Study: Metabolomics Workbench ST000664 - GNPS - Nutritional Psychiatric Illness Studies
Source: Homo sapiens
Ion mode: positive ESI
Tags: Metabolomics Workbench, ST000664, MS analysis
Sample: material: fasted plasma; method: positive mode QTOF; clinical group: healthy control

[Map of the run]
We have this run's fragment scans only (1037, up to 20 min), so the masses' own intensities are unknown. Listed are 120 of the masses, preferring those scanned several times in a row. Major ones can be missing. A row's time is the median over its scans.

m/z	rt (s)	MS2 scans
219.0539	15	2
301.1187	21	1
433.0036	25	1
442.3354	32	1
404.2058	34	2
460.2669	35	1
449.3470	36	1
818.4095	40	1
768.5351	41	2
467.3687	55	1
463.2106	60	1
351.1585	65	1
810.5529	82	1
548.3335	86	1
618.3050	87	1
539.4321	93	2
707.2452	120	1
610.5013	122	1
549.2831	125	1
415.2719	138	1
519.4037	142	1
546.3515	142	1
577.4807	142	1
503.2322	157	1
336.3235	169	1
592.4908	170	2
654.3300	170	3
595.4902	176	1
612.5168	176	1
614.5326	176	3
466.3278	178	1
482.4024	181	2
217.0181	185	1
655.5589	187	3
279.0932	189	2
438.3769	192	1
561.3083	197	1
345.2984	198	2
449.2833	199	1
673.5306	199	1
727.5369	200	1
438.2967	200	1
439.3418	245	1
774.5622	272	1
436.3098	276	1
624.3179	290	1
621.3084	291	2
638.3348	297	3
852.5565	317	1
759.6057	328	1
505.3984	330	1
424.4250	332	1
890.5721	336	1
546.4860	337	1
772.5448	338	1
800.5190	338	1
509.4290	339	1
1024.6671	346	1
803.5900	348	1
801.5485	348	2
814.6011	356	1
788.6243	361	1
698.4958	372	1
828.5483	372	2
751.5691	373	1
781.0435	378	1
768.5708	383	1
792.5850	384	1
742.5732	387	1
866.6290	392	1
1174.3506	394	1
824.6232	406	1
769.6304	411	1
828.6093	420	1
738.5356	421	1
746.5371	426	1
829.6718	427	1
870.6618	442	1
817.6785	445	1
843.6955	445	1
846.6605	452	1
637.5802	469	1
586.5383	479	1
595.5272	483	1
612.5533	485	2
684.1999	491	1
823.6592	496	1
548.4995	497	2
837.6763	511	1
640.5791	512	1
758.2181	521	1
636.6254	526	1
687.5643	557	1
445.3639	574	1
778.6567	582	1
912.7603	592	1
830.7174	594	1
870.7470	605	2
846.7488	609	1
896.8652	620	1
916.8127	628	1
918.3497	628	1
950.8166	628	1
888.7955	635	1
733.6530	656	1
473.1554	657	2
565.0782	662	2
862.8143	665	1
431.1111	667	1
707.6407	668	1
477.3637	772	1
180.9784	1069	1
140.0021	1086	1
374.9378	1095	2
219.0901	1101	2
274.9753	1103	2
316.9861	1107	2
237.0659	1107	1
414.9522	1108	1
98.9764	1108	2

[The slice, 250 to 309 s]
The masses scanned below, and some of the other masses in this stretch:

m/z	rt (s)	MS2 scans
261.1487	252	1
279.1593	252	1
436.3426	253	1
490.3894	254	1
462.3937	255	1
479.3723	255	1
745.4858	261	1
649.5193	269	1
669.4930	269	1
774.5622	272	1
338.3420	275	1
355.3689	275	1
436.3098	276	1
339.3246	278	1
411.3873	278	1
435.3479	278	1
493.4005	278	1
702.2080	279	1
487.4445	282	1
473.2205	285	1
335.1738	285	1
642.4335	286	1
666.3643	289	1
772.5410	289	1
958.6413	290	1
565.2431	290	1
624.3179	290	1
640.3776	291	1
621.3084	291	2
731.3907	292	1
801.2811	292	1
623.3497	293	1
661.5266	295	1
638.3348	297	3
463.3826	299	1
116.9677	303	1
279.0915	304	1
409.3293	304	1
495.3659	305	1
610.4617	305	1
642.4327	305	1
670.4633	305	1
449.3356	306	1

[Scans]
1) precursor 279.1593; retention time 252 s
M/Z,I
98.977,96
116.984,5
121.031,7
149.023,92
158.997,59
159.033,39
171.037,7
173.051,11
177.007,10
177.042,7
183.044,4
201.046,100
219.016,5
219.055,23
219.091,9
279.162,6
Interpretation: Ion formula probably C16H23O4+. May be an in-source fragment.

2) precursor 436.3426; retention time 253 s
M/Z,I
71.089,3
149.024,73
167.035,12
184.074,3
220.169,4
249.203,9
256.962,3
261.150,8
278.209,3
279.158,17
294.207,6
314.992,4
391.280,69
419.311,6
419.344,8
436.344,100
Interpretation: Likely formula C26H42O4 ([M+NH4]+, ion C26H46NO4+). Estimated probability 0.93. Likely class: Benzene and substituted derivatives.

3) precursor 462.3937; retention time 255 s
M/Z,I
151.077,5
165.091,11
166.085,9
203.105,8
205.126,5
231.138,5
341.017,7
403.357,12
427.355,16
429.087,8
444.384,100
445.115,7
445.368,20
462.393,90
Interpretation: Ion formula probably C29H52NO3+. Estimated probability 0.67.

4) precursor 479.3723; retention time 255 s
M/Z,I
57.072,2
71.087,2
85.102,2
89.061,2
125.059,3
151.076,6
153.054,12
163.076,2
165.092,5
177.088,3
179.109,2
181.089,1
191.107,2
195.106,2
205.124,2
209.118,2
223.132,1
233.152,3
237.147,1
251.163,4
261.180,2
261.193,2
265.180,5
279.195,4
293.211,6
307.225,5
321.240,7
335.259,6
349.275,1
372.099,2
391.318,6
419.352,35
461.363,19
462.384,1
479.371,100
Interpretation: Neutral losses: H2O to 461.363, C2H4O2 to 419.352. Likely formula C29H50O5 ([M+H]+, ion C29H51O5+). Estimated probability 0.83.

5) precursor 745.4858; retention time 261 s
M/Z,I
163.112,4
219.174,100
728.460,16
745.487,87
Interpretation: Tentatively CC(C)(C)c1cc(Cn2c(=O)n(Cc3cc(C(C)(C)C)c(O)c(C(C)(C)C)c3)c(=O)n(Cc3cc(C(C)(C)C)c(O)c(C(C)(C)C)c3)c2=O)ccc1O (C44H61N3O6, [M+NH4]+). Estimated probability 0.67. Likely class: Benzene and substituted derivatives.
Candidates for C44H61N3O6 [M+NH4]+, with the chance of each: CC(C)(C)c1cc(Cn2c(=O)n(Cc3cc(C(C)(C)C)c(O)c(C(C)(C)C)c3)c(=O)n(Cc3cc(C(C)(C)C)c(O)c(C(C)(C)C)c3)c2=O)ccc1O (67%); something else (33%)

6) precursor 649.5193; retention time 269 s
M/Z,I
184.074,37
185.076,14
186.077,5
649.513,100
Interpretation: Candidate ion formulas, none certain: C35H74N2O6P+ 0.45. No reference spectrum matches.

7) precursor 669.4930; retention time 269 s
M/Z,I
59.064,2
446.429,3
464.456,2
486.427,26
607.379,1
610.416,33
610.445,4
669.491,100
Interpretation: Ion formula probably C35H71N2NaO6P+. A better scan would help confirm this.

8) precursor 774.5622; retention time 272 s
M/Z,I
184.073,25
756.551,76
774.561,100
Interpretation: Tentatively the lipid PC 34:2;O (C42H80NO9P, [M+H]+). A better scan would help confirm this. Estimated probability 0.70.

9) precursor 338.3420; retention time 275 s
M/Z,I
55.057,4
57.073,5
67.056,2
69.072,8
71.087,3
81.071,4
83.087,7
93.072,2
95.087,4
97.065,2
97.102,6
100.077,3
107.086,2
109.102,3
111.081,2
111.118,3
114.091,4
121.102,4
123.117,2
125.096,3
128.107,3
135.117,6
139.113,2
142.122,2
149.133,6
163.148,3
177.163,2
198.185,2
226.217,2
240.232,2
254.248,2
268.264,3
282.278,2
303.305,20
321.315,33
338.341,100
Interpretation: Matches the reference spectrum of FA 22:1 amide: C22H43NO, ion [M+H]+. Double-bond position and branching are not determined. Class: fatty acid amide.

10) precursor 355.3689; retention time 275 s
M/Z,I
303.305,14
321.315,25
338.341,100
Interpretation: Elutes with scan 9, and together they fit one molecule, C22H43NO, as [M+H]+ there and [M+NH4]+ here. That would make the ion C22H47N2O+.

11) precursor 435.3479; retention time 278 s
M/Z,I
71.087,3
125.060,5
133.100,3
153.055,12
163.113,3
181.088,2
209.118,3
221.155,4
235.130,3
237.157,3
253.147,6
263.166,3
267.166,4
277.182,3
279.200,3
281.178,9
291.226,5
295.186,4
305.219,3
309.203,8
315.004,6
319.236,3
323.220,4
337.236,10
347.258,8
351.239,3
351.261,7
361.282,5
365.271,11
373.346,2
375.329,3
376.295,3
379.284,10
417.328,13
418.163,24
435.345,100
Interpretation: Neutral losses: C2H4O2 to 375.329. Ion formula probably C27H47O4+. A better scan would help confirm this.

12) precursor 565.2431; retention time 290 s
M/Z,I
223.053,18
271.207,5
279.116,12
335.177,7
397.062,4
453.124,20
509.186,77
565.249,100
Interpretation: Neutral losses: C4H8 to 509.186. Ion formula probably C29H43O7P2+. Estimated probability 0.58.

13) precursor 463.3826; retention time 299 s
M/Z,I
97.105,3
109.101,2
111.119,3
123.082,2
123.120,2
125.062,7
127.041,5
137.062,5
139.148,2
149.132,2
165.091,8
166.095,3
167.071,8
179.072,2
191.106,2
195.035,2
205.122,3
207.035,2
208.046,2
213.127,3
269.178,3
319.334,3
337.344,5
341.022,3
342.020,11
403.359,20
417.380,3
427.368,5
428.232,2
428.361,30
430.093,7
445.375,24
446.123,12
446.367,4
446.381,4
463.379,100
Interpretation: Neutral losses: H2O to 445.375, 2 H2O to 427.368, CH2O2 to 417.380. Fragments with one fitting formula: 139.148 C10H19+, 109.101 C8H13+. Formula: undetermined. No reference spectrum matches.

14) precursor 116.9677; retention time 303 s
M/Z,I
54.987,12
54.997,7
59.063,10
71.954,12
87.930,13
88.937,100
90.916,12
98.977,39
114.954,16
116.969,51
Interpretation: Reads as inorganic or metal-containing ion. Estimated probability 0.80.

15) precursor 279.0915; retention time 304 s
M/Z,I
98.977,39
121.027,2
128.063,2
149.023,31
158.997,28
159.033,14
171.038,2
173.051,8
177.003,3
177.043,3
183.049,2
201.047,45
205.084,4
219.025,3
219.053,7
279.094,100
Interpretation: Neutral losses: C6H6 to 201.047. [M+H]+ of C18H15OP: Triphenylphosphine oxide, O=P(c1ccccc1)(c1ccccc1)c1ccccc1, or an isomer much like it.

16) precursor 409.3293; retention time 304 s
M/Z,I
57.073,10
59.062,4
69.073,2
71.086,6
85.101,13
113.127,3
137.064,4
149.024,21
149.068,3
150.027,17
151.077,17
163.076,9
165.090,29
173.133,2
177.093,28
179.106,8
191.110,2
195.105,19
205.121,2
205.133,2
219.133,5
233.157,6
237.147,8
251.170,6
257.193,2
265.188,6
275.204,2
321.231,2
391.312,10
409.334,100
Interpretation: Ion formula probably C25H45O4+. A better scan would help confirm this.

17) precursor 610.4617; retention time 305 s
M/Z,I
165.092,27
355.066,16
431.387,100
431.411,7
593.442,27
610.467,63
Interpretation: Neutral losses: NH3 to 593.442. [M+NH4]+ of C35H60O7; a weak lead is Cc1c(C)c2c(c(C)c1OC1OC(CO)C(O)C(O)C1O)CCC(C)(CCCC(C)CCCC(C)CCCC(C)C)O2 or something close to it. Estimated probability 0.67. Likely class: Prenol lipids.

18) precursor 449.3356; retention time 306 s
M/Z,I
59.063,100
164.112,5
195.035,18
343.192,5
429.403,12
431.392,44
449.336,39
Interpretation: Ion formula probably C29H46NaO2+. This ion alone may not settle the call.

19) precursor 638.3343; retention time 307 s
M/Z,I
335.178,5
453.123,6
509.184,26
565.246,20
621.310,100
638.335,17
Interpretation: Neutral losses: NH3 to 621.310. Ion formula probably C33H54NO7P2+. Estimated probability 0.59.
Candidates for C33H50O7P2 [M+NH4]+, with the chance of each: CC(C)(C)c1ccc(OP2OCC3(CO2)COP(=O)(Oc2ccc(C(C)(C)C)cc2C(C)(C)C)OC3)c(C(C)(C)C)c1 (39%); something else (61%)

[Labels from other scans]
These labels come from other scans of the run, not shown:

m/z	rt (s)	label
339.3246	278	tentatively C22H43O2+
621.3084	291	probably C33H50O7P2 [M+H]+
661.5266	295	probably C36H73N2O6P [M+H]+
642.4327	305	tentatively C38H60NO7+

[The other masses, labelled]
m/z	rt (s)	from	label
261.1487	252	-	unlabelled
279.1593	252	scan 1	tentatively C16H23O4+
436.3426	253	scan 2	probably C26H42O4 [M+NH4]+
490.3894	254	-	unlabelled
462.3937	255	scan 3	tentatively C29H52NO3+
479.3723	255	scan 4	probably C29H50O5 [M+H]+
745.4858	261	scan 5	tentatively CC(C)(C)c1cc(Cn2c(=O)n(Cc3cc(C(C)(C)C)c(O)c(C(C)(C)C)c3)c(=O)n(Cc3cc(C(C)(C)C)c(O)c(C(C)(C)C)c3)c2=O)ccc1O, C44H61N3O6 [M+NH4]+, usually a lab contaminant
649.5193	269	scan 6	unlabelled
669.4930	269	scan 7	tentatively C35H71N2NaO6P+
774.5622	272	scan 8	tentatively PC 34:2;O, C42H80NO9P [M+H]+
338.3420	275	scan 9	putatively FA 22:1 amide, C22H43NO [M+H]+, usually a lab contaminant
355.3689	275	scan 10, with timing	probably [M+NH4]+ of the molecule that gives 338.3420 (putatively FA 22:1 amide), usually a lab contaminant
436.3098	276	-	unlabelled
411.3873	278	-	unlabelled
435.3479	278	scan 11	tentatively C27H47O4+
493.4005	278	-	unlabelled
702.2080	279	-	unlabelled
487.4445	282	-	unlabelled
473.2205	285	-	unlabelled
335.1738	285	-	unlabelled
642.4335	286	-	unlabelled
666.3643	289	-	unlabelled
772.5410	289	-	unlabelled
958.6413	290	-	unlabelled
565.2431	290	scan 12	tentatively C29H43O7P2+
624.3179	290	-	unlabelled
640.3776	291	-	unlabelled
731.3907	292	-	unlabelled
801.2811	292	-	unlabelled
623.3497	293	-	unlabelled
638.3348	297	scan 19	tentatively C33H54NO7P2+
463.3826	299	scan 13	unlabelled
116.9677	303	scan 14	probably an inorganic or metal-containing ion
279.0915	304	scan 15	likely Triphenylphosphine oxide or an isomer, C18H15OP [M+H]+, usually a lab contaminant
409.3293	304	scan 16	tentatively C25H45O4+
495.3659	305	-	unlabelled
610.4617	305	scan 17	tentatively Cc1c(C)c2c(c(C)c1OC1OC(CO)C(O)C(O)C1O)CCC(C)(CCCC(C)CCCC(C)CCCC(C)C)O2 or an isomer, C35H60O7 [M+NH4]+
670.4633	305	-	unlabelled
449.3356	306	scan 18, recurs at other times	tentatively C29H46NaO2+ (perhaps background, or a peak's tail)

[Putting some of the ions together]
- At 275 s, 2 masses probably come from one molecule, putatively FA 22:1 amide (C22H43NO), usually a lab contaminant: 338.3420 [M+H]+ and 355.3689 [M+NH4]+.